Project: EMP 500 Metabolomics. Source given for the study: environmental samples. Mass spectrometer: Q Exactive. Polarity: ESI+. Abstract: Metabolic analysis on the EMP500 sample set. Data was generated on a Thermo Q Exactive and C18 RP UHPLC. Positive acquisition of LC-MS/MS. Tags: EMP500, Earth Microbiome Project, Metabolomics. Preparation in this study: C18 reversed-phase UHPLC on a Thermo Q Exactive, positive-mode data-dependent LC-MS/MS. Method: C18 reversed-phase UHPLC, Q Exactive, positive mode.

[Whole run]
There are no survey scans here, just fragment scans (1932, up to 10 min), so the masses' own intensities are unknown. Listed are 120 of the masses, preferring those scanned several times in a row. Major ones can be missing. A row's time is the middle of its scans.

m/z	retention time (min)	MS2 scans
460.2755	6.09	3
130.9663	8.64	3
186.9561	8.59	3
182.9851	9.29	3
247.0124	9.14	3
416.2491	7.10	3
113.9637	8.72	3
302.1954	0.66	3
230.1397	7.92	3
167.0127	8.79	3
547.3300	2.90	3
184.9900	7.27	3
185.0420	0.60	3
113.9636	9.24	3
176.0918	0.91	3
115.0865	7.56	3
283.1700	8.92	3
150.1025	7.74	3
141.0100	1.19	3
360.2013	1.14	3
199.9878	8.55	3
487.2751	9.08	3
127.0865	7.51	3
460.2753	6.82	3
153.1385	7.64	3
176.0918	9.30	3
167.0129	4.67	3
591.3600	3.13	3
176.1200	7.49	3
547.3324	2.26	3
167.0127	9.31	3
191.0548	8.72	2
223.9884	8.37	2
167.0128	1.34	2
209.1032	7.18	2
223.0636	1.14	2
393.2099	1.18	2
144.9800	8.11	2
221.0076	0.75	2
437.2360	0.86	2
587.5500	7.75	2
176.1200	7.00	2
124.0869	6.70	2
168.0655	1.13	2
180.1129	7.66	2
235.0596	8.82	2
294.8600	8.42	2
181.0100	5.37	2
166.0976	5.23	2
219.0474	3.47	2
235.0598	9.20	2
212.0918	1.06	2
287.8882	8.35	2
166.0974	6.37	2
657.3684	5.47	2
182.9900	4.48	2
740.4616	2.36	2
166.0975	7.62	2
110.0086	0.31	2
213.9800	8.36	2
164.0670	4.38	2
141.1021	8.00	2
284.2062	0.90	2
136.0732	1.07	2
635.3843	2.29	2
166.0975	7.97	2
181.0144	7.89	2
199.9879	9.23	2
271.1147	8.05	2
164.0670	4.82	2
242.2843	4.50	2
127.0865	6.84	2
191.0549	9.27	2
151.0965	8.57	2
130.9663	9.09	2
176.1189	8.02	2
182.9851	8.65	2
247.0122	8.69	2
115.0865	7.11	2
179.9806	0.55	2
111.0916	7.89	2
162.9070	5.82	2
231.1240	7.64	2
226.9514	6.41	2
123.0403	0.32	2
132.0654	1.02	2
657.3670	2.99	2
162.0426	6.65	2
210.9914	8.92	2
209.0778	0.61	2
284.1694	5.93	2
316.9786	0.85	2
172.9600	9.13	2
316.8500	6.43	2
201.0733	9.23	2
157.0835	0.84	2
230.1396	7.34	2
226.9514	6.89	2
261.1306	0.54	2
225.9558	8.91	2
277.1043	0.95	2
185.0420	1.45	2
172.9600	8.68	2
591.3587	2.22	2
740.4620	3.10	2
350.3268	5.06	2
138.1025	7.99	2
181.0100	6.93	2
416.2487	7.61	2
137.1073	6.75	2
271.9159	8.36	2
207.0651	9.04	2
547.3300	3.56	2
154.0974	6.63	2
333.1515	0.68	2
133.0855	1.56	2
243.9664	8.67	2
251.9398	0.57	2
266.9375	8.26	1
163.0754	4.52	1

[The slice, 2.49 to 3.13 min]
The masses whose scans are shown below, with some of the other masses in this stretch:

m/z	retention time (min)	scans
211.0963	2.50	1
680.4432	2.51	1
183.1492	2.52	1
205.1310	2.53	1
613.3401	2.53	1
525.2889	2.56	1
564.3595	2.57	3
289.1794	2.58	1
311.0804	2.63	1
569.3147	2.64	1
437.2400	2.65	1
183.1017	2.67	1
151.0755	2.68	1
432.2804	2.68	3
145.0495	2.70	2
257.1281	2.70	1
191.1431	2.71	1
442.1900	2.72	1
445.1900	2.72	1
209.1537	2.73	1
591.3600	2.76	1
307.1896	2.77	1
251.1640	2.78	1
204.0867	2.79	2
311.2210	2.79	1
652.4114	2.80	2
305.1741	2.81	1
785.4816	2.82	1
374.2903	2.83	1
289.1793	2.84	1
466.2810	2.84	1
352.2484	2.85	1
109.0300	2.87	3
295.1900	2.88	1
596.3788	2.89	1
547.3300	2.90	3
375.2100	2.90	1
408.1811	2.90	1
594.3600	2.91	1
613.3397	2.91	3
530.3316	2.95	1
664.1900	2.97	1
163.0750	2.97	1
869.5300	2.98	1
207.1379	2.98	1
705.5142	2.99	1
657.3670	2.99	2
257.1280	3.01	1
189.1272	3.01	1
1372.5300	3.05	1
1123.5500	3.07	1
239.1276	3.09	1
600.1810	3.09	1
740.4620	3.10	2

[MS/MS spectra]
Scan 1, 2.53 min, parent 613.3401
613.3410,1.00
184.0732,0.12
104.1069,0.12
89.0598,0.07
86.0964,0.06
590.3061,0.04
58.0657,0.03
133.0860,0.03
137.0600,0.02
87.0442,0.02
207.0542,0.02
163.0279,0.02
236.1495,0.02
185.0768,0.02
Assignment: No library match. No formula scored well. Small ions: 104.1069 C5H14NO+, 89.0598 C4H9O2+, 87.0442 C4H7O2+, 86.0964 C5H12N+, 58.0657 C3H8N+.

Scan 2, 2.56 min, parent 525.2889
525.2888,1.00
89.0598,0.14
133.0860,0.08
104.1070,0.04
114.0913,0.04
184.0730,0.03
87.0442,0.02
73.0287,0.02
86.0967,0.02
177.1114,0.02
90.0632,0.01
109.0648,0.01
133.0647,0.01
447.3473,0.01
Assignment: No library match. No formula scored well. Small ions: 114.0913 C6H12NO+, 109.0648 C7H9O+, 104.1070 C5H14NO+, 89.0598 C4H9O2+, 87.0442 C4H7O2+, 86.0967 C5H12N+, 73.0287 C3H5O2+.

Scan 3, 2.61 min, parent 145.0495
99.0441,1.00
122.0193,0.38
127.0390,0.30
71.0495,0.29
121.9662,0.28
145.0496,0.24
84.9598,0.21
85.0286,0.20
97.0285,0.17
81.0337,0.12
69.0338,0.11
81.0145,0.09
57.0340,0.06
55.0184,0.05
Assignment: Ion formula probably C6H9O4+.
Peaks:
- 55.0184: C3H3O+
- 57.0340: C3H5O+
- 69.0338: C4H5O+
- 71.0495: C4H7O+
- 81.0337: C5H5O+
- 85.0286: C4H5O2+
- 97.0285: C5H5O2+
- 99.0441: C5H7O2+
- 127.0390: C6H7O3+
- 145.0496: C6H9O4+ precursor

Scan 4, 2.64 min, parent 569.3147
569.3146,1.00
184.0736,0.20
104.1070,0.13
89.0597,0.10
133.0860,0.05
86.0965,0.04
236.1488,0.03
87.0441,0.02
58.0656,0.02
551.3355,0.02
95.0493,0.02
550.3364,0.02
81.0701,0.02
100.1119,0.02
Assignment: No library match. No formula scored well. Small ions: 104.1070 C5H14NO+, 100.1119 C6H14N+, 95.0493 C6H7O+, 89.0597 C4H9O2+, 87.0441 C4H7O2+, 86.0965 C5H12N+, 81.0701 C6H9+, 58.0656 C3H8N+.

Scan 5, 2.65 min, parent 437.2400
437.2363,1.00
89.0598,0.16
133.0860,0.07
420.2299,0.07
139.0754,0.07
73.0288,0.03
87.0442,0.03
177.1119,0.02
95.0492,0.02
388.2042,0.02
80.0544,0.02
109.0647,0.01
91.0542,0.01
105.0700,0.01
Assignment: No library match. No formula scored well. Small ions: 109.0647 C7H9O+, 105.0700 C8H9+, 95.0492 C6H7O+, 91.0542 C7H7+, 89.0598 C4H9O2+, 87.0442 C4H7O2+, 73.0288 C3H5O2+.

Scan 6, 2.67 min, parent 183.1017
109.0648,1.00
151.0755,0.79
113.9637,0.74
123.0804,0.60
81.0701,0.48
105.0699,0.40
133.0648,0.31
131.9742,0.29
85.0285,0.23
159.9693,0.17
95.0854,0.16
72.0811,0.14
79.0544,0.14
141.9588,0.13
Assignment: Composition C10H15O3+; not identified further.
Peaks:
- 79.0544: C6H7+
- 81.0701: C6H9+
- 85.0285: C4H5O2+
- 95.0854: C7H11+
- 105.0699: C8H9+
- 109.0648: C7H9O+
- 123.0804: C8H11O+
- 133.0648: C9H9O+
- 151.0755: C9H11O2+

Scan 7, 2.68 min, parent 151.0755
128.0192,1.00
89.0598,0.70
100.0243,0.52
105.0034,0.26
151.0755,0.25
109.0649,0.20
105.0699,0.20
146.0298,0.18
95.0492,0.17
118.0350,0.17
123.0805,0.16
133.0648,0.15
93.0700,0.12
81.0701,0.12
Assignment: Likely formula C9H10O2 ([M+H]+, ion C9H11O2+). Much of the strong signal is not assigned to this ion.

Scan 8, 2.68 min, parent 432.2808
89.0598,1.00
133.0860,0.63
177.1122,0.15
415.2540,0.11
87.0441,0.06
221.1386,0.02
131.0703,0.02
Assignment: [M+NH4]+ of C18H38O10, probably Nonaethylene glycol, OCCOCCOCCOCCOCCOCCOCCOCCOCCO. Likely class: Organooxygen compounds.
Peaks:
- 87.0441: C4H7O2+
- 89.0598: C4H9O2+ (piece *CCOCCO)
- 177.1122: C8H17O4+ (piece *CCOCCOCCOCCO)
- 415.2540: C18H39O10+
Structure candidates for C18H38O10 [M+NH4]+, most likely first:
- 0.88 Nonaethylene glycol, OCCOCCOCCOCCOCCOCCOCCOCCOCCO
- 0.12 not listed

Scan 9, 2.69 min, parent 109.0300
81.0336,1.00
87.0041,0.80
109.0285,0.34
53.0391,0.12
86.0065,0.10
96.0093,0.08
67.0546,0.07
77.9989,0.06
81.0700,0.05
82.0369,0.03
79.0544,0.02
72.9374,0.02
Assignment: Likely formula C6H4O2 ([M+H]+, ion C6H5O2+).
Peaks:
- 53.0391: C4H5+
- 81.0336: C5H5O+
- 109.0285: C6H5O2+ precursor
Structure candidates for C6H4O2 [M+H]+, most likely first:
- 0.30 1,4-benzoquinone, O=C1C=CC(=O)C=C1
- 0.07 1,2-Benzoquinone, O=C1C=CC=CC1=O
- 0.04 7-oxabicyclo[2.2.1]hepta-3,5-dien-2-one, O=C1C=C2C=CC1O2
- 0.59 not listed

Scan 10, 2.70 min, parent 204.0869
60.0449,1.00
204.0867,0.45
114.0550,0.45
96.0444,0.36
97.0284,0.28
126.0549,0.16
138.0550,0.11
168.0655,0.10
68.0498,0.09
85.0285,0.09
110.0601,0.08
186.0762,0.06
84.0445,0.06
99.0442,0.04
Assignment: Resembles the [M+H-H2O]+ spectrum of Glucosamine (NC1C(O)OC(CO)C(O)C1O, m/z 162.0761); the precursor differs by +C2H2O. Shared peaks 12, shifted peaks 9. Ion formula C8H14NO5+. The link is tentative.
Peaks:
- 60.0449: C2H6NO+
- 68.0498: C4H6N+
- 84.0445: C4H6NO+
- 85.0285: C4H5O2+
- 96.0444: C5H6NO+
- 97.0284: C5H5O2+
- 99.0442: C5H7O2+
- 110.0601: C6H8NO+
- 114.0550: C5H8NO2+
- 126.0549: C6H8NO2+
- 138.0550: C7H8NO2+
- 168.0655: C8H10NO3+
- 186.0762: C8H12NO4+
- 204.0867: C8H14NO5+ precursor

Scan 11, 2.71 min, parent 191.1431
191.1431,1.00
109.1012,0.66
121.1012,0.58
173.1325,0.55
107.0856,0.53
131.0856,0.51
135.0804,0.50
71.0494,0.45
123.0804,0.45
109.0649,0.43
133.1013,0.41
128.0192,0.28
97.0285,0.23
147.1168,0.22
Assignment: Composition C13H19O+; not identified further.
Peaks:
- 71.0494: C4H7O+
- 107.0856: C8H11+
- 109.0649: C7H9O+
- 109.1012: C8H13+
- 121.1012: C9H13+
- 123.0804: C8H11O+
- 131.0856: C10H11+
- 135.0804: C9H11O+
- 147.1168: C11H15+
- 173.1325: C13H17+
- 191.1431: C13H19O+ precursor

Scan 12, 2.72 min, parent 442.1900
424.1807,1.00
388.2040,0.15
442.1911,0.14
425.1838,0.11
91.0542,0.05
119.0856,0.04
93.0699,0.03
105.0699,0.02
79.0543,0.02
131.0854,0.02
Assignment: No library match. Candidate ion formulas, none certain: C23H34Cl2NO3+ 0.09. Mass differences fit H2O to 424.1807. Small ions: 91.0542 C7H7+.

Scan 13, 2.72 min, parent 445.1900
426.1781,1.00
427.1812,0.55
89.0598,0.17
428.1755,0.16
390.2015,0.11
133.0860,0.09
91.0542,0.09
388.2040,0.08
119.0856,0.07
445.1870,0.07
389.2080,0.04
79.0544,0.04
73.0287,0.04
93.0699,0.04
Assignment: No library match. No formula scored well. Mass differences fit H2O to 427.1812. Small ions: 119.0856 C9H11+, 91.0542 C7H7+, 89.0598 C4H9O2+.

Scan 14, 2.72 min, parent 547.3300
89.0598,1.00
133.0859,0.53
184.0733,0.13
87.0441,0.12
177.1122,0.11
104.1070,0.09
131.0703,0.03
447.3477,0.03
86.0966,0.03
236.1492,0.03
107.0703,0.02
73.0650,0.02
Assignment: [M+H]+ of C24H50O13, probably dodecaethylene glycol, OCCOCCOCCOCCOCCOCCOCCOCCOCCOCCOCCOCCO. Likely class: Organooxygen compounds.
Peaks:
- 87.0441: C4H7O2+
- 89.0598: C4H9O2+ (piece *CCOCCO)
- 177.1122: C8H17O4+ (piece *CCOCCOCCOCCO)
Structure candidates for C24H50O13 [M+H]+, most likely first:
- 0.83 dodecaethylene glycol, OCCOCCOCCOCCOCCOCCOCCOCCOCCOCCOCCOCCO
- 0.17 not listed

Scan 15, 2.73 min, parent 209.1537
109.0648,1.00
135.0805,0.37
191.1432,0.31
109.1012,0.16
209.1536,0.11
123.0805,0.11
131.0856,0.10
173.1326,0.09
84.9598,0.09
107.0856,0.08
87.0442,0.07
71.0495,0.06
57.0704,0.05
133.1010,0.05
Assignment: Composition C13H21O2+; not identified further.
Peaks:
- 57.0704: C4H9+
- 71.0495: C4H7O+
- 87.0442: C4H7O2+
- 107.0856: C8H11+
- 109.0648: C7H9O+
- 109.1012: C8H13+
- 123.0805: C8H11O+
- 131.0856: C10H11+
- 135.0805: C9H11O+
- 173.1326: C13H17+
- 191.1432: C13H19O+
- 209.1536: C13H21O2+ precursor

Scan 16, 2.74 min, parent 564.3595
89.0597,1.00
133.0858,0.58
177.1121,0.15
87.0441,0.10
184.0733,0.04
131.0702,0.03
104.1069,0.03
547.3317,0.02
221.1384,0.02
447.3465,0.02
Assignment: dodecaethylene glycol, C24H50O13, [M+NH4]+, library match (level 2). SMILES C(COCCOCCOCCO)OCCOCCOCCOCCOCCOCCOCCOCCO. Class: Organooxygen compounds.
Peaks:
- 87.0441: C4H7O2+
- 89.0597: C4H9O2+ (piece *CCOCCO)
- 131.0702: C6H11O3+
- 177.1121: C8H17O4+ (piece *CCOCCOCCOCCO)
- 221.1384: C10H21O5+ (piece *CCOCCOCCOCCOCCO)
- 547.3317: C24H51O13+

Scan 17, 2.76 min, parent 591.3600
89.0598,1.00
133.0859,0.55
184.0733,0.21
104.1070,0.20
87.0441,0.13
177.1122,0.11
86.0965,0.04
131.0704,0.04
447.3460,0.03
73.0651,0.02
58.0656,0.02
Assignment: [M+H]+ of C26H54O14: HO-PEG13-OH, OCCOCCOCCOCCOCCOCCOCCOCCOCCOCCOCCOCCOCCO. Likely class: Organooxygen compounds.
Peaks:
- 87.0441: C4H7O2+
- 89.0598: C4H9O2+ (piece *CCOCCO)
- 177.1122: C8H17O4+ (piece *CCOCCOCCOCCO)
Structure candidates for C26H54O14 [M+H]+, most likely first:
- 0.94 HO-PEG13-OH, OCCOCCOCCOCCOCCOCCOCCOCCOCCOCCOCCOCCOCCO
- 0.06 not listed

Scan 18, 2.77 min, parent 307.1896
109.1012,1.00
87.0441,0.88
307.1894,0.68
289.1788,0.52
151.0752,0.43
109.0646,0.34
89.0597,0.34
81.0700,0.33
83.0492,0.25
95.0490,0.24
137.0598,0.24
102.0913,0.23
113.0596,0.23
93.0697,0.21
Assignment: Ion formula probably C18H27O4+.
Peaks:
- 81.0700: C6H9+
- 83.0492: C5H7O+
- 87.0441: C4H7O2+
- 93.0697: C7H9+
- 95.0490: C6H7O+
- 109.0646: C7H9O+
- 109.1012: C8H13+
- 113.0596: C6H9O2+
- 137.0598: C8H9O2+
- 151.0752: C9H11O2+
- 289.1788: C18H25O3+
- 307.1894: C18H27O4+ precursor

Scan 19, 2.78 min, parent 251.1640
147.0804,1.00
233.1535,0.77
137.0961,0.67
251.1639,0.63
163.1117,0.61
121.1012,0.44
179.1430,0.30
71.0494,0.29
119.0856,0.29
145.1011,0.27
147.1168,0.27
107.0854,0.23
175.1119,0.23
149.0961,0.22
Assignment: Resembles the [M+H]+ spectrum of 1-methyl-4-(6-methylhept-5-en-2-yl)-2,3-dioxabicyclo[2.2.2]oct-5-ene (CC(C)=CCCC(C)C12C=CC(C)(CC1)OO2, m/z 237.1849); the precursor differs by +O -H2. 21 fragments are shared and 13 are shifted. Ion C15H23O3+, neutral C15H22O3. The scaffold is a hypothesis.
Peaks:
- 71.0494: C4H7O+
- 107.0854: C8H11+
- 119.0856: C9H11+
- 121.1012: C9H13+
- 137.0961: C9H13O+
- 145.1011: C11H13+
- 147.0804: C10H11O+
- 147.1168: C11H15+
- 149.0961: C10H13O+
- 163.1117: C11H15O+
- 175.1119: C12H15O+
- 179.1430: C12H19O+
- 233.1535: C15H21O2+
- 251.1639: C15H23O3+ precursor

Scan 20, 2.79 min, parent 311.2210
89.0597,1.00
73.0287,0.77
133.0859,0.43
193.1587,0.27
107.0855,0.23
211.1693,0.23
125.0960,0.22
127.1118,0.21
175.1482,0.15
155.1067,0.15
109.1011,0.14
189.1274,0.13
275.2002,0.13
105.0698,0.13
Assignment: Composition C18H31O4+; not identified further.
Peaks:
- 73.0287: C3H5O2+
- 105.0698: C8H9+
- 107.0855: C8H11+
- 109.1011: C8H13+
- 125.0960: C8H13O+
- 127.1118: C8H15O+
- 155.1067: C9H15O2+
- 175.1482: C13H19+
- 193.1587: C13H21O+
- 211.1693: C13H23O2+
- 275.2002: C18H27O2+

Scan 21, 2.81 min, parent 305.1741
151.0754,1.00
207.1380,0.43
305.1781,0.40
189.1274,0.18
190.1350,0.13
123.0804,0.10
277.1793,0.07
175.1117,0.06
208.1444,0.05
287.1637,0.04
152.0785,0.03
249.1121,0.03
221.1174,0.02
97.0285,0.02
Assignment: Composition C18H25O4+; not identified further.
Peaks:
- 123.0804: C8H11O+
- 151.0754: C9H11O2+
- 175.1117: C12H15O+
- 189.1274: C13H17O+
- 190.1350: C13H18O+•
- 207.1380: C13H19O2+
- 277.1793: C17H25O3+
- 287.1637: C18H23O3+
- 305.1781: C18H25O4+ precursor

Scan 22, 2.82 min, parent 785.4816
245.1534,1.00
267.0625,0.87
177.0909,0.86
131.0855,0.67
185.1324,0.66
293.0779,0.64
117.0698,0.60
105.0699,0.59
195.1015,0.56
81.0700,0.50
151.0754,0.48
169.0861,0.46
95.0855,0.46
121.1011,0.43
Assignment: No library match. No formula scored well. Small ions: 131.0855 C10H11+, 121.1011 C9H13+, 117.0698 C9H9+, 105.0699 C8H9+, 95.0855 C7H11+, 81.0700 C6H9+.

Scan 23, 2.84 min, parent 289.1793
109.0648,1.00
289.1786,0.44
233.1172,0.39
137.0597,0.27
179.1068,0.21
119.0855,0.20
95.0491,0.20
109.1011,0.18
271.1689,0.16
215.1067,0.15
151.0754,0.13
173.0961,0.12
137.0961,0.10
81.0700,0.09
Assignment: Composition C18H25O3+; not identified further.
Peaks:
- 81.0700: C6H9+
- 95.0491: C6H7O+
- 109.0648: C7H9O+
- 109.1011: C8H13+
- 119.0855: C9H11+
- 137.0597: C8H9O2+
- 137.0961: C9H13O+
- 151.0754: C9H11O2+
- 173.0961: C12H13O+
- 179.1068: C11H15O2+
- 215.1067: C14H15O2+
- 233.1172: C14H17O3+
- 271.1689: C18H23O2+
- 289.1786: C18H25O3+ precursor

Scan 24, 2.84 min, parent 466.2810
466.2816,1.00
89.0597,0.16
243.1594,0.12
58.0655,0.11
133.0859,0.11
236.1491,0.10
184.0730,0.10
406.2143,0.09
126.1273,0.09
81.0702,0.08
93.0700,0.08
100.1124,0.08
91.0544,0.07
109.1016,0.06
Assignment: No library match. Candidate ion formulas, none certain: C25H40NO7+ 0.52. Under C25H40NO7+: peaks explained: 243.1594 C13H23O4+, 236.1491 C10H22NO5+, 109.1016 C8H13+, 93.0700 C7H9+, 91.0544 C7H7+, 81.0702 C6H9+.

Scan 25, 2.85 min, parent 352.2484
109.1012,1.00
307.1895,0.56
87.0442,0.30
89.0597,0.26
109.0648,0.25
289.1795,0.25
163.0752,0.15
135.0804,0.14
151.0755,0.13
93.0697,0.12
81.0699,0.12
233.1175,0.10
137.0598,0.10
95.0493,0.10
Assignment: Composition C20H34NO4+; not identified further.
Peaks:
- 81.0699: C6H9+
- 87.0442: C4H7O2+
- 93.0697: C7H9+
- 95.0493: C6H7O+
- 109.0648: C7H9O+
- 109.1012: C8H13+
- 135.0804: C9H11O+
- 137.0598: C8H9O2+
- 151.0755: C9H11O2+
- 163.0752: C10H11O2+
- 289.1795: C18H25O3+
- 307.1895: C18H27O4+

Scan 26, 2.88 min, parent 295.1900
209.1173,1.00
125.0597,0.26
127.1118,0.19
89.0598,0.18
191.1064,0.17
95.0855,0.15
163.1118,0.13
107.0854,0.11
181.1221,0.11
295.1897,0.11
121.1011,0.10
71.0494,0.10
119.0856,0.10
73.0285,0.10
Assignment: Likely formula C17H26O4 ([M+H]+, ion C17H27O4+).
Peaks:
- 71.0494: C4H7O+
- 73.0285: C3H5O2+
- 95.0855: C7H11+
- 107.0854: C8H11+
- 119.0856: C9H11+
- 121.1011: C9H13+
- 125.0597: C7H9O2+
- 127.1118: C8H15O+
- 163.1118: C11H15O+
- 181.1221: C11H17O2+
- 191.1064: C12H15O2+
- 209.1173: C12H17O3+
- 295.1897: C17H27O4+ precursor

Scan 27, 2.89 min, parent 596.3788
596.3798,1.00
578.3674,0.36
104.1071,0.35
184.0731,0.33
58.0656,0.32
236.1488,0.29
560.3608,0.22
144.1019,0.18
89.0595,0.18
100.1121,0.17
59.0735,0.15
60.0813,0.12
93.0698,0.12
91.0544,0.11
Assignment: Best formula C32H53NO9 as [M+H]+; not identified further.
Peaks:
- 58.0656: C3H8N+
- 60.0813: C3H10N+
- 91.0544: C7H7+
- 93.0698: C7H9+
- 100.1121: C6H14N+
- 104.1071: C5H14NO+
- 144.1019: C7H14NO2+
- 236.1488: C10H22NO5+
- 560.3608: C32H50NO7+
- 578.3674: C32H52NO8+
- 596.3798: C32H54NO9+ precursor

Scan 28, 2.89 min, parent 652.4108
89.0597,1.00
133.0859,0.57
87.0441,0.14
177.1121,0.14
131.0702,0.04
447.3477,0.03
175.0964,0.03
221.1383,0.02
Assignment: Level 3: C28H58O15 | [M+NH4]+ | HO-PEG14-OH or isomer | OCCOCCOCCOCCOCCOCCOCCOCCOCCOCCOCCOCCOCCOCCO.
Peaks:
- 87.0441: C4H7O2+
- 89.0597: C4H9O2+
- 131.0702: C6H11O3+
- 175.0964: C8H15O4+
- 177.1121: C8H17O4+
- 221.1383: C10H21O5+

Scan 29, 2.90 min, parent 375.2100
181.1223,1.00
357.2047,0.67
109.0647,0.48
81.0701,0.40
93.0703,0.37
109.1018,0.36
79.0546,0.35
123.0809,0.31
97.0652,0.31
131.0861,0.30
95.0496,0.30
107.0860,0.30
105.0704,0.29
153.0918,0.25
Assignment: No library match. No formula scored well. Small ions: 153.0918 C9H13O2+, 131.0861 C10H11+, 123.0809 C8H11O+, 109.1018 C8H13+, 109.0647 C7H9O+, 107.0860 C8H11+, 105.0704 C8H9+, 97.0652 C6H9O+, 95.0496 C6H7O+, 93.0703 C7H9+, 81.0701 C6H9+, 79.0546 C6H7+.

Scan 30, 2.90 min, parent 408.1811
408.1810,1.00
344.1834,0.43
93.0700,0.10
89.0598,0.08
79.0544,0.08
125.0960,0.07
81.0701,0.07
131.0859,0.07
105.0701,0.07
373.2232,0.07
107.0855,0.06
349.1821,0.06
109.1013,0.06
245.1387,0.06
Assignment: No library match. Candidate ion formulas, none certain: C19H31NNaO5S+ 0.12. Small ions: 131.0859 C10H11+, 125.0960 C8H13O+, 109.1013 C8H13+, 107.0855 C8H11+, 105.0701 C8H9+, 93.0700 C7H9+, 89.0598 C4H9O2+, 81.0701 C6H9+, 79.0544 C6H7+.

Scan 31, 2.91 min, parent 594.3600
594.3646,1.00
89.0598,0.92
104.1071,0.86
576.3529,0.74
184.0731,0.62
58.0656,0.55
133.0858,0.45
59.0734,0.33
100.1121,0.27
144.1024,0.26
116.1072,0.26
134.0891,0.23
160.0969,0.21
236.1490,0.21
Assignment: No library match. Candidate ion formulas, none certain: C30H53NNaO9+ 0.56. The first would be C30H53NO9 as [M+Na]+. Under C30H53NNaO9+: peaks explained: 576.3529 C30H51NNaO8+, 236.1490 C10H22NO5+, 160.0969 C7H14NO3+, 144.1024 C7H14NO2+, 116.1072 C6H14NO+, 104.1071 C5H14NO+, 100.1121 C6H14N+, 89.0598 C4H9O2+, 58.0656 C3H8N+.

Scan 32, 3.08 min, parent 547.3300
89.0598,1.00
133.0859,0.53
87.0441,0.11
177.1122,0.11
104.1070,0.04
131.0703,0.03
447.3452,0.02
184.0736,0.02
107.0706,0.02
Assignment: [M+H]+ of C24H50O13, probably dodecaethylene glycol, OCCOCCOCCOCCOCCOCCOCCOCCOCCOCCOCCOCCO. Likely class: Organooxygen compounds.
Peaks:
- 87.0441: C4H7O2+
- 89.0598: C4H9O2+ (piece *CCOCCO)
- 177.1122: C8H17O4+ (piece *CCOCCOCCOCCO)
Structure candidates for C24H50O13 [M+H]+, most likely first:
- 0.84 dodecaethylene glycol, OCCOCCOCCOCCOCCOCCOCCOCCOCCOCCOCCOCCO
- 0.16 not listed

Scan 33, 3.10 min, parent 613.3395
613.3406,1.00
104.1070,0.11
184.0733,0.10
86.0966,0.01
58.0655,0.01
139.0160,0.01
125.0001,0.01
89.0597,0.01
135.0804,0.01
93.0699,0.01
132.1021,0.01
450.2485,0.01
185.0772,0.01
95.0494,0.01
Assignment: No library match. No formula scored well. Small ions: 135.0804 C9H11O+, 132.1021 C6H14NO2+, 104.1070 C5H14NO+, 95.0494 C6H7O+, 93.0699 C7H9+, 89.0597 C4H9O2+, 86.0966 C5H12N+, 58.0655 C3H8N+.

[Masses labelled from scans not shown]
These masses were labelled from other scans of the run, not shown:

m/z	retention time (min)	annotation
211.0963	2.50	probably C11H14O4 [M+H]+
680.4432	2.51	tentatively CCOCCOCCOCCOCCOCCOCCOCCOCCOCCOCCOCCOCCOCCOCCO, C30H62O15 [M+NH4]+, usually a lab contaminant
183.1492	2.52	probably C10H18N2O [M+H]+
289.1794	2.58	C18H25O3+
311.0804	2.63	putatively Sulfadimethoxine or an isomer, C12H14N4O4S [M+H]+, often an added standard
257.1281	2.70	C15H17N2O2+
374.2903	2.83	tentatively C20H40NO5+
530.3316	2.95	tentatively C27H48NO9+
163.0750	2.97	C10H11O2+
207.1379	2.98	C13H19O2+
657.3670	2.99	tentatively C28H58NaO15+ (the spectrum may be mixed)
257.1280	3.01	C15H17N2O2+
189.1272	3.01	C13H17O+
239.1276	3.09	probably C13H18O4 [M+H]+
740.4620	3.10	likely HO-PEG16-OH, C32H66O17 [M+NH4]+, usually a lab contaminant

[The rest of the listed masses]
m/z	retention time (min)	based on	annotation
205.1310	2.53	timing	probably [M+Na]+ of the molecule that gives 183.1492 (C10H18N2O)
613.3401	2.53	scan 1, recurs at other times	unknown (perhaps background, or a peak's tail)
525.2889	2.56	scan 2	unknown
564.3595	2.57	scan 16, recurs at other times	putatively dodecaethylene glycol, C24H50O13 [M+NH4]+, usually a lab contaminant (perhaps background, or a peak's tail)
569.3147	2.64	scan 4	unknown
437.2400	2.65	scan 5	unknown
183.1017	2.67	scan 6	C10H15O3+
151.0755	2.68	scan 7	probably C9H10O2 [M+H]+ (the spectrum may be mixed)
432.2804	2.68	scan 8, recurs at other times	likely Nonaethylene glycol, C18H38O10 [M+NH4]+, usually a lab contaminant (perhaps background, or a peak's tail)
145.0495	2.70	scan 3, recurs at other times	tentatively C6H9O4+ (perhaps background, or a peak's tail)
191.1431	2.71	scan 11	C13H19O+
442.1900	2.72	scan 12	unknown
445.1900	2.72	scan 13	unknown
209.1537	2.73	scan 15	C13H21O2+
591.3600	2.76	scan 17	HO-PEG13-OH, C26H54O14 [M+H]+, usually a lab contaminant
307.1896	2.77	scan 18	tentatively C18H27O4+
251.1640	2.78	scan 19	probably C15H22O3 [M+H]+
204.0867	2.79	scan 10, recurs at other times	C8H14NO5+ (perhaps background, or a peak's tail)
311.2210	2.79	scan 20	C18H31O4+
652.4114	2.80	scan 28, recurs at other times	tentatively HO-PEG14-OH or an isomer, C28H58O15 [M+NH4]+, usually a lab contaminant (perhaps background, or a peak's tail)
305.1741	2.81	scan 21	C18H25O4+
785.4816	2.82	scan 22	unknown
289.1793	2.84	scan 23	C18H25O3+
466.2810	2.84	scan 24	unknown
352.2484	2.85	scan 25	C20H34NO4+
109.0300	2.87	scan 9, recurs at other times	probably C6H4O2 [M+H]+ (perhaps background, or a peak's tail)
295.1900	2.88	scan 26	probably C17H26O4 [M+H]+
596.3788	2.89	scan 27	probably C32H53NO9 [M+H]+
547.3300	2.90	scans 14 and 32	likely dodecaethylene glycol, C24H50O13 [M+H]+, usually a lab contaminant
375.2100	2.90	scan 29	unknown
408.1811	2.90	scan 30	unknown
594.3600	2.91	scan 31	unknown
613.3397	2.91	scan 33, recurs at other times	unknown (perhaps background, or a peak's tail)
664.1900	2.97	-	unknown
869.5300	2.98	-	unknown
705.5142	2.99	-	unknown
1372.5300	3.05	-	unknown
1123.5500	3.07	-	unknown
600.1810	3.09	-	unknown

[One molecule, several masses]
- At 2.52 min, 2 masses probably come from one molecule, C10H18N2O: 183.1492 [M+H]+ and 205.1310 [M+Na]+.